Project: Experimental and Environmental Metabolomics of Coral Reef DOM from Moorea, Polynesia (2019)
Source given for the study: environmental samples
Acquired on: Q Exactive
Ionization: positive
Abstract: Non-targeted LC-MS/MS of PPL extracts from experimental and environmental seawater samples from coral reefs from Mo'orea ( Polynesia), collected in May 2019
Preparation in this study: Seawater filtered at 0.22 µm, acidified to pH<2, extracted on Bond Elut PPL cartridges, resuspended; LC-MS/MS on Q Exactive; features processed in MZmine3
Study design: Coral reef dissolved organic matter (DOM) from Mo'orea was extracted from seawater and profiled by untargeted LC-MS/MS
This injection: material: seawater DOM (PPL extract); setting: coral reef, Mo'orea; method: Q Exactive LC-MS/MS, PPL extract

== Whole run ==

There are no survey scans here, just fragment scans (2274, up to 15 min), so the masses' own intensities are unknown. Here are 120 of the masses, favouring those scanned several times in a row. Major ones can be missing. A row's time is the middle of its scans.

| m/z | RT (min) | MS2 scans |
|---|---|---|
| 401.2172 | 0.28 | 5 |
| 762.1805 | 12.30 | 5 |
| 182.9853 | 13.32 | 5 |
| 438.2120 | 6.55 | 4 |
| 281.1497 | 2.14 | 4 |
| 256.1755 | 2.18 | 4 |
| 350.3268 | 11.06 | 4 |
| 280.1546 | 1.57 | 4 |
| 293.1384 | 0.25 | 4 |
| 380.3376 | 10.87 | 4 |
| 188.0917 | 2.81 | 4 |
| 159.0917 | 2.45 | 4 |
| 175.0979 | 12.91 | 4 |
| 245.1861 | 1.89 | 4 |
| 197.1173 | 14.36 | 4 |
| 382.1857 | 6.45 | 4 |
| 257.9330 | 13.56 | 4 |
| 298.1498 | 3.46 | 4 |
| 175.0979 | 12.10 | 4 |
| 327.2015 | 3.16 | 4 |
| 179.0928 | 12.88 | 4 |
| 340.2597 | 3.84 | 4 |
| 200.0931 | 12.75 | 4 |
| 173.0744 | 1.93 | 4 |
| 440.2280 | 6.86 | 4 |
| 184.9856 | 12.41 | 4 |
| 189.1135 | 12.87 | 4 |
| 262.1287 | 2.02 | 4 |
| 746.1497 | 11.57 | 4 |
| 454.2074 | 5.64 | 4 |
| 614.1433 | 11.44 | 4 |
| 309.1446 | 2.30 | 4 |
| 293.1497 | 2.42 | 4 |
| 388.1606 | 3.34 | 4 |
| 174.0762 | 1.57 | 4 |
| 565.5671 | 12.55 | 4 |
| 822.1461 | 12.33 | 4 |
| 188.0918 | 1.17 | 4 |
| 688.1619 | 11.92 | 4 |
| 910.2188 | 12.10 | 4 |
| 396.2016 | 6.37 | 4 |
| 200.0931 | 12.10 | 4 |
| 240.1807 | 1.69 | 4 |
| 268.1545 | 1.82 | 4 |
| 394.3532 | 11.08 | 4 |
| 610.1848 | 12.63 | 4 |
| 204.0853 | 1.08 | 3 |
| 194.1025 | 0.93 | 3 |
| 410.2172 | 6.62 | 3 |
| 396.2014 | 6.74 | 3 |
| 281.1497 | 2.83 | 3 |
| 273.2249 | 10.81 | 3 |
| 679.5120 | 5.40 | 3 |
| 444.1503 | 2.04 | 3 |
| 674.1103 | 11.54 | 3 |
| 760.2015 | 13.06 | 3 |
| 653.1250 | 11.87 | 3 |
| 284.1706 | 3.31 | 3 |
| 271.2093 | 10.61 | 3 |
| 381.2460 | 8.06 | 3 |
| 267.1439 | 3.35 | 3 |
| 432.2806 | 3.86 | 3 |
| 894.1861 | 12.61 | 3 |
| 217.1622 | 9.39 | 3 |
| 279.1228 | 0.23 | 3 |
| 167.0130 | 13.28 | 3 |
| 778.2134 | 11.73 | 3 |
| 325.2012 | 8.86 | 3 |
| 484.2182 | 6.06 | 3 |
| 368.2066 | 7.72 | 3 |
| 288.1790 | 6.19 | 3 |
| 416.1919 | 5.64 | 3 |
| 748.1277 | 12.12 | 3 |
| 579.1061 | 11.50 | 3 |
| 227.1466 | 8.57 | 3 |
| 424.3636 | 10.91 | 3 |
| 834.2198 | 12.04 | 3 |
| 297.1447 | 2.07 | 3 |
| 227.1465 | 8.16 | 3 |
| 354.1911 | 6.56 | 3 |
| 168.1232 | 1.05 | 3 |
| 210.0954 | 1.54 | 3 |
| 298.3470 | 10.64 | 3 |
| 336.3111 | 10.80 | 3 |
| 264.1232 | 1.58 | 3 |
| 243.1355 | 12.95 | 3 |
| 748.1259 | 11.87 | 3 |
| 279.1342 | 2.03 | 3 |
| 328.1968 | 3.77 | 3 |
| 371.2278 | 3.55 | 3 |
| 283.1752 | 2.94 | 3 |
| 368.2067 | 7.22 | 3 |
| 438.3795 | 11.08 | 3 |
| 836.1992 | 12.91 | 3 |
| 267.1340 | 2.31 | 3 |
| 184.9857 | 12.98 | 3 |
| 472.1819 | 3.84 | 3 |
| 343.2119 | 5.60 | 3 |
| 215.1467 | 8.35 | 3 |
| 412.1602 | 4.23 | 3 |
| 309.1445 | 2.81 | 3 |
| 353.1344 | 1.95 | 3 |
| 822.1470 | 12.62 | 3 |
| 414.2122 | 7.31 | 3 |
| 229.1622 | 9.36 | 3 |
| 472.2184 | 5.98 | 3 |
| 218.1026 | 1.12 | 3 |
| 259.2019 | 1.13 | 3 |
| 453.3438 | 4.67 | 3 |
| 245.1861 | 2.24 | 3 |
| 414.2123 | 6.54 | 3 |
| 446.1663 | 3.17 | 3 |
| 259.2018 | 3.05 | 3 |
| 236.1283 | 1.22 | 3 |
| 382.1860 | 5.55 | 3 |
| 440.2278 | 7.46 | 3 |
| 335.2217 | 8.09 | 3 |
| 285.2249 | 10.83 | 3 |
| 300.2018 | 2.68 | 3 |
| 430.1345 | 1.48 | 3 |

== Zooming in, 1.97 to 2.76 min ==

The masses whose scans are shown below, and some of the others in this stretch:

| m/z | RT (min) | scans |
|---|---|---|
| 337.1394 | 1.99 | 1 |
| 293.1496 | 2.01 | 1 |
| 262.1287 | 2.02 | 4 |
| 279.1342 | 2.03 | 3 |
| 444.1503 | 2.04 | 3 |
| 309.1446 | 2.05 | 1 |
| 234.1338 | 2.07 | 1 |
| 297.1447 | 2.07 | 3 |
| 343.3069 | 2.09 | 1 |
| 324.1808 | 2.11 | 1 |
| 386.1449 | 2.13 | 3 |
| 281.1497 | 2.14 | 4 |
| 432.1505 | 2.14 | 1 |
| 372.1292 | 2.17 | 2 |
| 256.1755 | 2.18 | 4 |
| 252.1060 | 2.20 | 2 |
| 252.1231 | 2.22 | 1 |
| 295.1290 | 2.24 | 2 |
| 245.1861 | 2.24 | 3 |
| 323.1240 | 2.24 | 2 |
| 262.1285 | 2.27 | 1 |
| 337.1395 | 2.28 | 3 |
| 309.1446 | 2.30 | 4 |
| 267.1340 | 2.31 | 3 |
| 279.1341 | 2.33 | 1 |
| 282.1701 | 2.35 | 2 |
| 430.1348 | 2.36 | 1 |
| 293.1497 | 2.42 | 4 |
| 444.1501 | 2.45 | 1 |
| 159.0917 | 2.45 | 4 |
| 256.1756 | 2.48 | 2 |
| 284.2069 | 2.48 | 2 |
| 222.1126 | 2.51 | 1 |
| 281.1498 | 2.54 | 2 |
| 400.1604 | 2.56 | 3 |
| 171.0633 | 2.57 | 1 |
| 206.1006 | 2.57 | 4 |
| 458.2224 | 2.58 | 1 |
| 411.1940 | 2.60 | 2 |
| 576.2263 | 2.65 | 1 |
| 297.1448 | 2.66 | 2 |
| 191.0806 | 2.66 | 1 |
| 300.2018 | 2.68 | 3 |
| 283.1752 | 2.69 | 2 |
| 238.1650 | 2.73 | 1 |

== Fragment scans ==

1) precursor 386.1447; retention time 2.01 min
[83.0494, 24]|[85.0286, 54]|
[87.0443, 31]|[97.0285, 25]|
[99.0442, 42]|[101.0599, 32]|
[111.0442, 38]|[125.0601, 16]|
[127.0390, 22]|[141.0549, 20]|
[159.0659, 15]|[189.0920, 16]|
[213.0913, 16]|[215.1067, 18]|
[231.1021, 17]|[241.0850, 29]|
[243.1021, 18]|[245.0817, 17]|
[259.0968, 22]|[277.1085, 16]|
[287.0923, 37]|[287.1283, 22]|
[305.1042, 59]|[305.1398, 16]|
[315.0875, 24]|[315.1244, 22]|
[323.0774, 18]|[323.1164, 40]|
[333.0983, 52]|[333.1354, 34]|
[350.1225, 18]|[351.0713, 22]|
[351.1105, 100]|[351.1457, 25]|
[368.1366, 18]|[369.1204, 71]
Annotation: Ion C17H24NO9+, likely [M+NH4]+ of C17H20O9; structure open. Confidence 0.96.
Annotated peaks:
83.0494 C5H7O+
85.0286 C4H5O2+
87.0443 C4H7O2+
97.0285 C5H5O2+
99.0442 C5H7O2+
101.0599 C5H9O2+
111.0442 C6H7O2+
125.0601 C7H9O2+
127.0390 C6H7O3+
141.0549 C7H9O3+
159.0659 C7H11O4+
189.0920 C12H13O2+
213.0913 C14H13O2+
215.1067 C14H15O2+
231.1021 C14H15O3+
243.1021 C15H15O3+
245.0817 C14H13O4+
259.0968 C15H15O4+
287.0923 C16H15O5+
315.0875 C17H15O6+
323.0774 C15H15O8+
333.0983 C17H17O7+
350.1225 C17H20NO7+

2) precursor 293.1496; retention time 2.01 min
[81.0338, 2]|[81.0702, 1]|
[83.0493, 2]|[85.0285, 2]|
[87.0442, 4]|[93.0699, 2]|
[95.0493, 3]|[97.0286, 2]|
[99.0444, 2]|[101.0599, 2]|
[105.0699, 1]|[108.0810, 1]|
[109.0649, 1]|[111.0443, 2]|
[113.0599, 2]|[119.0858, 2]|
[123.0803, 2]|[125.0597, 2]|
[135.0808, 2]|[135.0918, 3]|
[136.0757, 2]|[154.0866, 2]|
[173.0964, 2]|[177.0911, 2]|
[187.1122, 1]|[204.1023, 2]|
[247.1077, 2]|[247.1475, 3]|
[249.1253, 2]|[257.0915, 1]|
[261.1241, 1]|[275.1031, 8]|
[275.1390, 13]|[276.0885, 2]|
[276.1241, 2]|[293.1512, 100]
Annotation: Ion C15H21N2O4+, likely [M+H]+ of C15H20N2O4; structure open. Confidence 0.79.
Annotated peaks:
81.0338 C5H5O+
81.0702 C6H9+
83.0493 C5H7O+
85.0285 C4H5O2+
87.0442 C4H7O2+
93.0699 C7H9+
95.0493 C6H7O+
97.0286 C5H5O2+
99.0444 C5H7O2+
101.0599 C5H9O2+
105.0699 C8H9+
108.0810 C7H10N+
109.0649 C7H9O+
111.0443 C6H7O2+
113.0599 C6H9O2+
119.0858 C9H11+
123.0803 C8H11O+
125.0597 C7H9O2+
135.0808 C9H11O+
135.0918 C8H11N2+
136.0757 C8H10NO+
154.0866 C8H12NO2+
173.0964 C12H13O+
177.0911 C11H13O2+
187.1122 C13H15O+
204.1023 C12H14NO2+
247.1077 C13H15N2O3+
261.1241 C14H17N2O3+
275.1390 C15H19N2O3+
276.1241 C15H18NO4+
293.1512 C15H21N2O4+ (precursor)

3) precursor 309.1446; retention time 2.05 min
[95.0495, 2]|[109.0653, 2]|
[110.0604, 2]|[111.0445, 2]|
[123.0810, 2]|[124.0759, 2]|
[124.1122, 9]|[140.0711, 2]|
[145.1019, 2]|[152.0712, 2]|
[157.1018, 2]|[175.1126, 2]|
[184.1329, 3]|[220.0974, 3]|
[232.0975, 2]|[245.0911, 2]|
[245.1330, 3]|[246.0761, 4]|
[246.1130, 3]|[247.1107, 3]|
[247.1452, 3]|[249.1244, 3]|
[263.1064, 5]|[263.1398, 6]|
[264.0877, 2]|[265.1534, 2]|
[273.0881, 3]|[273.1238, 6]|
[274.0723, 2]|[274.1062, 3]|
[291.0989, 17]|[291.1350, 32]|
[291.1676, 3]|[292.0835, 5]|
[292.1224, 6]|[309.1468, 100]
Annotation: Losses from the precursor: H2O to 291.1350, 2 H2O to 273.1238, CH2O2 to 263.1398, C2H4O2 to 249.1244. Fragments with one fitting formula: 157.1018 C12H13+, 152.0712 C8H10NO2+, 145.1019 C11H13+, 140.0711 C7H10NO2+, 124.1122 C8H14N+, 124.0759 C7H10NO+, 123.0810 C8H11O+, 111.0445 C6H7O2+, 110.0604 C6H8NO+, 109.0653 C7H9O+, 95.0495 C6H7O+. No confident formula. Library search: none.

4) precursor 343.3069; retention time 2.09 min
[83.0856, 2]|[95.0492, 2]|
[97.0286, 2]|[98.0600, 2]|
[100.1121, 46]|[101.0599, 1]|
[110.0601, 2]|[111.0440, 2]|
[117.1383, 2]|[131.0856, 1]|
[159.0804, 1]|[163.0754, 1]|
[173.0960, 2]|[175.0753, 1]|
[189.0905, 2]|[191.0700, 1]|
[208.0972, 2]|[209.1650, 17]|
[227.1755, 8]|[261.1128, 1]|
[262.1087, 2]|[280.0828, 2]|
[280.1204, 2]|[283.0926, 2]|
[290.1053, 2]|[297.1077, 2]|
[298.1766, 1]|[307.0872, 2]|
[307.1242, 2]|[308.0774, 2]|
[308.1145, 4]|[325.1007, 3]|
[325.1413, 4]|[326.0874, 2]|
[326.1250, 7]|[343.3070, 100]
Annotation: [M+H]+ of C18H38N4O2; a weak lead is N,N'-bis(6-aminohexyl)hexanediamide, NCCCCCCNC(=O)CCCCC(=O)NCCCCCCN or something close to it. Confidence 0.51.
Candidates for C18H38N4O2 [M+H]+, with the chance of each:
N,N'-bis(6-aminohexyl)hexanediamide, NCCCCCCNC(=O)CCCCC(=O)NCCCCCCN (35%)
not listed (65%)
Annotated peaks:
83.0856 C6H11+
98.0600 C5H8NO+
100.1121 C6H14N+
117.1383 C6H17N2+
227.1755 C12H23N2O2+
343.3070 C18H39N4O2+ (precursor)

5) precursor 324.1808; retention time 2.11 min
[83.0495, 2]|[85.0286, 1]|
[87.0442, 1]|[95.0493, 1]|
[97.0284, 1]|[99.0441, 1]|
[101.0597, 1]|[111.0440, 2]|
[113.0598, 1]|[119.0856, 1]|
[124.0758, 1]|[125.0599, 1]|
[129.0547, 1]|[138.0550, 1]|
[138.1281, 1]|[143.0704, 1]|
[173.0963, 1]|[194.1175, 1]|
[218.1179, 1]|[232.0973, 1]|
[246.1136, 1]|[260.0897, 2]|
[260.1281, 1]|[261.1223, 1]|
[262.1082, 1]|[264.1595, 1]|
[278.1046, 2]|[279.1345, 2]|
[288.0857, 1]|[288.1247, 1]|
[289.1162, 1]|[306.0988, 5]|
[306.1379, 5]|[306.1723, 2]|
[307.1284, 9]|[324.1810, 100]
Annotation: Best ion formula, uncertain: C17H26NO5+. This scan alone may not settle the call. Confidence 0.76.
Annotated peaks:
83.0495 C5H7O+
85.0286 C4H5O2+
87.0442 C4H7O2+
95.0493 C6H7O+
97.0284 C5H5O2+
99.0441 C5H7O2+
101.0597 C5H9O2+
111.0440 C6H7O2+
113.0598 C6H9O2+
119.0856 C9H11+
124.0758 C7H10NO+
125.0599 C7H9O2+
129.0547 C6H9O3+
138.0550 C7H8NO2+
138.1281 C9H16N+
143.0704 C7H11O3+
173.0963 C12H13O+
194.1175 C11H16NO2+
218.1179 C13H16NO2+
246.1136 C14H16NO3+
260.1281 C15H18NO3+
262.1082 C14H16NO4+
264.1595 C15H22NO3+
324.1810 C17H26NO5+ (precursor)

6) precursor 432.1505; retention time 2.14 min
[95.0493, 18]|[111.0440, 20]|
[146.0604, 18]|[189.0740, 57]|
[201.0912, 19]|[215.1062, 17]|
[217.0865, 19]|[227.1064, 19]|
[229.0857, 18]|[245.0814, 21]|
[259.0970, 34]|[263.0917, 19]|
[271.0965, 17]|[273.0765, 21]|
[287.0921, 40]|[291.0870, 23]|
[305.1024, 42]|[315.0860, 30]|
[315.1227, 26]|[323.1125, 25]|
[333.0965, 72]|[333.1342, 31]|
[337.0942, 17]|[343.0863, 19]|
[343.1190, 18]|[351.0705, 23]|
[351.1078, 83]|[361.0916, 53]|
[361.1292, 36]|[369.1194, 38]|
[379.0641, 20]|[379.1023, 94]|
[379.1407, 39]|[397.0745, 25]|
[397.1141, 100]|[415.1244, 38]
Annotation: Ion C18H26NO11+, likely [M+NH4]+ of C18H22O11; structure open. Confidence 0.89.
Annotated peaks:
95.0493 C6H7O+
111.0440 C6H7O2+
201.0912 C13H13O2+
215.1062 C14H15O2+
217.0865 C13H13O3+
227.1064 C15H15O2+
229.0857 C14H13O3+
259.0970 C15H15O4+
263.0917 C14H15O5+
271.0965 C16H15O4+
273.0765 C15H13O5+
287.0921 C16H15O5+
291.0870 C15H15O6+
305.1024 C16H17O6+
315.0860 C17H15O6+
323.1125 C16H19O7+
333.0965 C17H17O7+
351.0705 C16H15O9+
351.1078 C17H19O8+
361.0916 C18H17O8+
369.1194 C17H21O9+
379.1023 C18H19O9+
397.1141 C18H21O10+
415.1244 C18H23O11+

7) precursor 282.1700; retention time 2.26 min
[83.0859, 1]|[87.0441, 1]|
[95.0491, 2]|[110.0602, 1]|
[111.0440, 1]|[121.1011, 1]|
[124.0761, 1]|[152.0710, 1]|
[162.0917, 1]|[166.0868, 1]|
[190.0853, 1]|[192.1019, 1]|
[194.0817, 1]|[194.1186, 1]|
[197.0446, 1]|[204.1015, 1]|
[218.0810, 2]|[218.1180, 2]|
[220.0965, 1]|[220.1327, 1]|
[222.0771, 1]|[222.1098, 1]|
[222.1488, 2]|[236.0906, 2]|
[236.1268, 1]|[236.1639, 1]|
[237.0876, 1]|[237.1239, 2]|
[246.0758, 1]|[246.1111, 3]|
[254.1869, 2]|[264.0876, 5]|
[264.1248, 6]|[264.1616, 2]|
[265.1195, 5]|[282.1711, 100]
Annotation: Ion C15H24NO4+, likely [M+H]+ of C15H23NO4; structure open.

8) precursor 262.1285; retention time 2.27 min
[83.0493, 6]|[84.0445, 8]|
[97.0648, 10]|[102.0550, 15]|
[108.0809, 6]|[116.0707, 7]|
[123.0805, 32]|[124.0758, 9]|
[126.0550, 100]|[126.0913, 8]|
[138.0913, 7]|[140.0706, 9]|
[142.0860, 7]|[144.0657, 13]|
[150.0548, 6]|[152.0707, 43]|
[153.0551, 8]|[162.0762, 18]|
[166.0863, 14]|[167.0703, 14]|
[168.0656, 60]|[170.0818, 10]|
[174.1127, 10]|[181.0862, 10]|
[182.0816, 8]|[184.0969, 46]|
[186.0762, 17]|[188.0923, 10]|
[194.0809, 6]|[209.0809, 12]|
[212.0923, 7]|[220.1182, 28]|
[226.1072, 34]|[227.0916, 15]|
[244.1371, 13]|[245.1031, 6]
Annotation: Ion C11H20NO6+, likely [M+H]+ of C11H19NO6; structure open. Confidence 0.86.
Annotated peaks:
83.0493 C5H7O+
84.0445 C4H6NO+
97.0648 C6H9O+
102.0550 C4H8NO2+
108.0809 C7H10N+
116.0707 C5H10NO2+
123.0805 C8H11O+
124.0758 C7H10NO+
126.0550 C6H8NO2+
126.0913 C7H12NO+
138.0913 C8H12NO+
140.0706 C7H10NO2+
142.0860 C7H12NO2+
144.0657 C6H10NO3+
150.0548 C8H8NO2+
152.0707 C8H10NO2+
153.0551 C8H9O3+
162.0762 C6H12NO4+
166.0863 C9H12NO2+
167.0703 C9H11O3+
168.0656 C8H10NO3+
170.0818 C8H12NO3+
174.1127 C8H16NO3+
181.0862 C10H13O3+
182.0816 C9H12NO3+
184.0969 C9H14NO3+
186.0762 C8H12NO4+
188.0923 C8H14NO4+
194.0809 C10H12NO3+
209.0809 C11H13O4+
212.0923 C10H14NO4+
220.1182 C9H18NO5+
226.1072 C11H16NO4+
227.0916 C11H15O5+
245.1031 C11H17O6+

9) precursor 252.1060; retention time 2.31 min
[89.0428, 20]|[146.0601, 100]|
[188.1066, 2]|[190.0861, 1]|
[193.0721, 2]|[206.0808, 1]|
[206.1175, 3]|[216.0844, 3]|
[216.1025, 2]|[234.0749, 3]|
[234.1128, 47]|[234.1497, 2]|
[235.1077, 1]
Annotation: Best ion formula, uncertain: C12H15N2O4+. What was isolated is the M+1 isotope of that ion. Confidence 0.57.

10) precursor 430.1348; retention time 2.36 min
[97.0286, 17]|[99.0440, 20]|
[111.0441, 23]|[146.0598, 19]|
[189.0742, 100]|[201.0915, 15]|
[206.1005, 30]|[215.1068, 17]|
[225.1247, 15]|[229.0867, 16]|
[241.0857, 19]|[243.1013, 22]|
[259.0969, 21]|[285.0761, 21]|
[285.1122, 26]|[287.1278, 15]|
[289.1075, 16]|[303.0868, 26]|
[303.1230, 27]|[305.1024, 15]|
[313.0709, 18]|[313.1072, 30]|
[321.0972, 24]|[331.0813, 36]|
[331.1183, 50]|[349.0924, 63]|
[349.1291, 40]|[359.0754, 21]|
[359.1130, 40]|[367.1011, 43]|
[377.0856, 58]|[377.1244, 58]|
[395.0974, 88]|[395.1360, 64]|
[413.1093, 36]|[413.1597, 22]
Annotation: Ion C18H24NO11+, likely [M+NH4]+ of C18H20O11; structure open. Confidence 0.93.
Annotated peaks:
97.0286 C5H5O2+
99.0440 C5H7O2+
111.0441 C6H7O2+
201.0915 C13H13O2+
215.1068 C14H15O2+
229.0867 C14H13O3+
241.0857 C15H13O3+
243.1013 C15H15O3+
259.0969 C15H15O4+
285.0761 C16H13O5+
285.1122 C17H17O4+
287.1278 C17H19O4+
289.1075 C16H17O5+
303.0868 C16H15O6+
303.1230 C17H19O5+
305.1024 C16H17O6+
313.0709 C17H13O6+
321.0972 C16H17O7+
331.0813 C17H15O7+
349.0924 C17H17O8+
359.0754 C18H15O8+
377.0856 C18H17O9+
395.0974 C18H19O10+
413.1093 C18H21O11+

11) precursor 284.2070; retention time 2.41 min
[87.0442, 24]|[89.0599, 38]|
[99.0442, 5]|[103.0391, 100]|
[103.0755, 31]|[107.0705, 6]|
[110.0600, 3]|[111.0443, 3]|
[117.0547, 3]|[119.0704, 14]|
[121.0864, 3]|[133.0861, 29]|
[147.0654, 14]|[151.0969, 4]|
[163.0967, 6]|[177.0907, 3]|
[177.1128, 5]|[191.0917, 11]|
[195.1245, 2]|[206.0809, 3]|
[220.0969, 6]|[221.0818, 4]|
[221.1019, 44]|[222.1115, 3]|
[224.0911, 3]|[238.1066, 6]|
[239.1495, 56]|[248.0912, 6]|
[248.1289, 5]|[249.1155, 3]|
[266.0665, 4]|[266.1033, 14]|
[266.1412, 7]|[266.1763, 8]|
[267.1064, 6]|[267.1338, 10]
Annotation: Ion C12H30NO6+, likely [M+NH4]+ of C12H26O6; structure open. Confidence 0.90.
Annotated peaks:
87.0442 C4H7O2+
89.0599 C4H9O2+
99.0442 C5H7O2+
103.0391 C4H7O3+
103.0755 C5H11O2+
107.0705 C4H11O3+
119.0704 C5H11O3+
133.0861 C6H13O3+
147.0654 C6H11O4+
239.1495 C10H23O6+

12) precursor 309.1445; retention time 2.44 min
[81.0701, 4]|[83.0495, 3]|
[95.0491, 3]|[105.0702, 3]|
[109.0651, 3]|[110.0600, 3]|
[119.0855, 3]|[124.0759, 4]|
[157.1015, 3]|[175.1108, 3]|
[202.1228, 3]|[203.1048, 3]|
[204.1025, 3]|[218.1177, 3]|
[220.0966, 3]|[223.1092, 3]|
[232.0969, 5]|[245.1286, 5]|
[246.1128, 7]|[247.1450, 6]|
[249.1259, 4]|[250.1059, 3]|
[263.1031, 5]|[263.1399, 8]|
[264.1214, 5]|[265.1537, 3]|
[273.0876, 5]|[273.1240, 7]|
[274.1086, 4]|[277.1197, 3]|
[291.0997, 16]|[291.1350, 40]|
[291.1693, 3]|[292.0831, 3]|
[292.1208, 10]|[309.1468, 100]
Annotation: Losses from the precursor: H2O to 291.1350, 2 H2O to 273.1240, CH2O2 to 263.1399, CH2O2 + H2O to 245.1286. Fragments with one fitting formula: 157.1015 C12H13+, 124.0759 C7H10NO+, 119.0855 C9H11+, 110.0600 C6H8NO+, 109.0651 C7H9O+, 105.0702 C8H9+, 95.0491 C6H7O+, 83.0495 C5H7O+, 81.0701 C6H9+. No confident formula. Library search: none.

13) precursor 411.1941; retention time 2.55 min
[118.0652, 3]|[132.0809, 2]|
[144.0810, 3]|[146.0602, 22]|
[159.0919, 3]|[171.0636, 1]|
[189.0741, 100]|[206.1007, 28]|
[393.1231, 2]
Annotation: No confident formula. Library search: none.

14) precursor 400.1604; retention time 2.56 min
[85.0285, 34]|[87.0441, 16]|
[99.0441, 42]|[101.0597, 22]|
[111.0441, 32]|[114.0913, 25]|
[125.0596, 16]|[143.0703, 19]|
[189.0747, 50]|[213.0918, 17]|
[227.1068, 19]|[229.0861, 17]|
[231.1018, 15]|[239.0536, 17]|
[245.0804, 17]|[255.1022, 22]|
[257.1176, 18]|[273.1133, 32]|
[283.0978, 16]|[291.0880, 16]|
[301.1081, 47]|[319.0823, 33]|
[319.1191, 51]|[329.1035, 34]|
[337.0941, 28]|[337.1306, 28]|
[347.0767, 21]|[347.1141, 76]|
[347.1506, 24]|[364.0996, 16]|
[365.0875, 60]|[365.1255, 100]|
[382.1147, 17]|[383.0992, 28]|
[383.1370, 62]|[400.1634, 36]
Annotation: Ion formula C18H26NO9+; adduct and structure open. Confidence 1.00.
Annotated peaks:
85.0285 C4H5O2+
87.0441 C4H7O2+
99.0441 C5H7O2+
101.0597 C5H9O2+
111.0441 C6H7O2+
125.0596 C7H9O2+
143.0703 C7H11O3+
213.0918 C14H13O2+
227.1068 C15H15O2+
231.1018 C14H15O3+
255.1022 C16H15O3+
257.1176 C16H17O3+
273.1133 C16H17O4+
283.0978 C17H15O4+
301.1081 C17H17O5+
319.0823 C16H15O7+
319.1191 C17H19O6+
329.1035 C18H17O6+
347.1141 C18H19O7+
400.1634 C18H26NO9+ (precursor)

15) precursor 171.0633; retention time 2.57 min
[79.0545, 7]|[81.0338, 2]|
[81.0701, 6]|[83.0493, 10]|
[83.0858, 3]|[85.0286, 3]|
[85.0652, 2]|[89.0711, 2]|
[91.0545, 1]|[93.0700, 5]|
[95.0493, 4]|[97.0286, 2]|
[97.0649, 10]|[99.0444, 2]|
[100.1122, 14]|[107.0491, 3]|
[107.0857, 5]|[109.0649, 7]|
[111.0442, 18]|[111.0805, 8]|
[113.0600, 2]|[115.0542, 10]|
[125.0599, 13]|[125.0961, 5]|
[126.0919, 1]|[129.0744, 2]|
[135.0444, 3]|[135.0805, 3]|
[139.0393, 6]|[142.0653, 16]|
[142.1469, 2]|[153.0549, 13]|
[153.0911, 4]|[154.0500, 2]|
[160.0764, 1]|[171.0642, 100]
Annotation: Best ion formula, uncertain: C6H12NaO4+. This scan alone may not settle the call.

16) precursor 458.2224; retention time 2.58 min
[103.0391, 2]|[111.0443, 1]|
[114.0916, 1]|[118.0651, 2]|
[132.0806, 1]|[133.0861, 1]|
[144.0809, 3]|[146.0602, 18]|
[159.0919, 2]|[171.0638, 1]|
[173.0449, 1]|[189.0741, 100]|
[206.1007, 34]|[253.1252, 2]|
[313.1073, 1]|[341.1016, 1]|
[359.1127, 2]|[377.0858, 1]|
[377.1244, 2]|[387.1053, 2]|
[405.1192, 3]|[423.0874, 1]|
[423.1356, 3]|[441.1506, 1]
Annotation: No confident formula. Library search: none.

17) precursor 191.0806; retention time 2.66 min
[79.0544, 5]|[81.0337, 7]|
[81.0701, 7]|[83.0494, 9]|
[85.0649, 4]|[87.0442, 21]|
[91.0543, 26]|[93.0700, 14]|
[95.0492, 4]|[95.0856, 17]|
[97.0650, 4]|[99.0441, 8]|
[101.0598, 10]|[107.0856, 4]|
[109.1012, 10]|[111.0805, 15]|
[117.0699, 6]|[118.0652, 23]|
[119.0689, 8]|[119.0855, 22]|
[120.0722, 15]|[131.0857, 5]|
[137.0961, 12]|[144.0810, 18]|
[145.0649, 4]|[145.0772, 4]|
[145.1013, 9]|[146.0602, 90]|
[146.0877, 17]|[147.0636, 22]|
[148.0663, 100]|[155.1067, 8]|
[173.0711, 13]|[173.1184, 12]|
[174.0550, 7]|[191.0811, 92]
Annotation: Losses from the precursor: H2O to 173.0711, CH3NO to 146.0602. Fragments with one fitting formula: 144.0810 C10H10N+, 119.0855 C9H11+, 118.0652 C8H8N+, 117.0699 C9H9+, 111.0805 C7H11O+, 101.0598 C5H9O2+, 99.0441 C5H7O2+, 95.0856 C7H11+, 93.0700 C7H9+, 91.0543 C7H7+, 87.0442 C4H7O2+, 83.0494 C5H7O+, 81.0701 C6H9+, 81.0337 C5H5O+, 79.0544 C6H7+. Often a marker: 91.0543 (benzyl or tropylium); isomers are possible. No confident formula. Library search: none.

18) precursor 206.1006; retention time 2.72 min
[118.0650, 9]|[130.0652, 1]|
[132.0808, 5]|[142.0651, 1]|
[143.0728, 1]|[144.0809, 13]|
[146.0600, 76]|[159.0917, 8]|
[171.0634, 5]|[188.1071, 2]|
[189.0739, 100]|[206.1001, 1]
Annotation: Ion C12H16NS+, likely [M+H]+ of C12H15NS; structure open. Confidence 0.75.
Annotated peaks:
118.0650 C8H8N+
132.0808 C9H10N+
144.0809 C10H10N+
189.0739 C12H13S+
206.1001 C12H16NS+ (precursor)

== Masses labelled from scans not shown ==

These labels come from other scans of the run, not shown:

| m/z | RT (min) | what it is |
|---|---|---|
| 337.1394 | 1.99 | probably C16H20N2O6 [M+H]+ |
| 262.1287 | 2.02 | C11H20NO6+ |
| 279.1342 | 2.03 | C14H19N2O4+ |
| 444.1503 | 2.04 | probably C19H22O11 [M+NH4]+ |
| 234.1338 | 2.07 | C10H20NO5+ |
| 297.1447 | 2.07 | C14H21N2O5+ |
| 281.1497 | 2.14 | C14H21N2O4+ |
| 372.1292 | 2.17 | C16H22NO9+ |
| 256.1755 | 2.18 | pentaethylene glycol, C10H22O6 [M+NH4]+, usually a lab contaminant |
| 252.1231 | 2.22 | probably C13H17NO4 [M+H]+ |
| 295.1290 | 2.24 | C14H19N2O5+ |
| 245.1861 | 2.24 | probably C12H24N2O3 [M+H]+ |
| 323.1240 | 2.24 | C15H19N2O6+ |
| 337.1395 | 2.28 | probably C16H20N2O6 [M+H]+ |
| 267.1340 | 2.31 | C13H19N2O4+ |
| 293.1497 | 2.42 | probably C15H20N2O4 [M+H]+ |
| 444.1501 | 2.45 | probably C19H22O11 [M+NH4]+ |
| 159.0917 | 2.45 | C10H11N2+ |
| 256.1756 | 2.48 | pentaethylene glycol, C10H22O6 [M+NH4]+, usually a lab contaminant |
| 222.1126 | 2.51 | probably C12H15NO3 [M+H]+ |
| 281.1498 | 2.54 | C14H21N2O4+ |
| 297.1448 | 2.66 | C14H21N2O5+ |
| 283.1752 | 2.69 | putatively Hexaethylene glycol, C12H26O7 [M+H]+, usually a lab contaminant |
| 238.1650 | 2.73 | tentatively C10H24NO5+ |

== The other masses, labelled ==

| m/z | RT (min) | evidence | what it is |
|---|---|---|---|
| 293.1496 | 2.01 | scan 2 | probably C15H20N2O4 [M+H]+ |
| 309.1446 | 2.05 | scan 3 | unassigned |
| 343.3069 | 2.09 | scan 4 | tentatively N,N'-bis(6-aminohexyl)hexanediamide or an isomer, C18H38N4O2 [M+H]+, usually a lab contaminant |
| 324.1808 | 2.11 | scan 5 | tentatively C17H26NO5+ |
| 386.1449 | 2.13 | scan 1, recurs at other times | probably C17H20O9 [M+NH4]+ (perhaps background, or a peak's tail) |
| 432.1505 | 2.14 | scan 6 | probably C18H22O11 [M+NH4]+ |
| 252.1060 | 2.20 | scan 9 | perhaps an isotope peak of C12H15N2O4+ |
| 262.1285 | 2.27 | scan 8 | probably C11H19NO6 [M+H]+ |
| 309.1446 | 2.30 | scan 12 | unassigned |
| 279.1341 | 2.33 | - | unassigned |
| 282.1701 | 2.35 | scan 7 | probably C15H23NO4 [M+H]+ |
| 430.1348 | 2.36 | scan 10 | probably C18H20O11 [M+NH4]+ |
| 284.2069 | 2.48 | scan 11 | probably C12H26O6 [M+NH4]+ |
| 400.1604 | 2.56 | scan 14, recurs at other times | C18H26NO9+ (perhaps background, or a peak's tail) |
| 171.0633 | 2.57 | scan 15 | tentatively C6H12NaO4+ |
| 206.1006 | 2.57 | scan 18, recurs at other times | probably C12H15NS [M+H]+ (perhaps background, or a peak's tail) |
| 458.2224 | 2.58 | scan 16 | unassigned |
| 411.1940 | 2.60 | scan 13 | unassigned |
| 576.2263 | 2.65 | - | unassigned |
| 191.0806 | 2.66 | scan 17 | unassigned |
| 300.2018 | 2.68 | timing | probably [M+NH4]+ of the molecule that gives 283.1752 (putatively Hexaethylene glycol), usually a lab contaminant |

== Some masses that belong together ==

- At 2.69 min, 2 masses probably come from one molecule, putatively Hexaethylene glycol (C12H26O7), usually a lab contaminant: 283.1752 [M+H]+ and 300.2018 [M+NH4]+.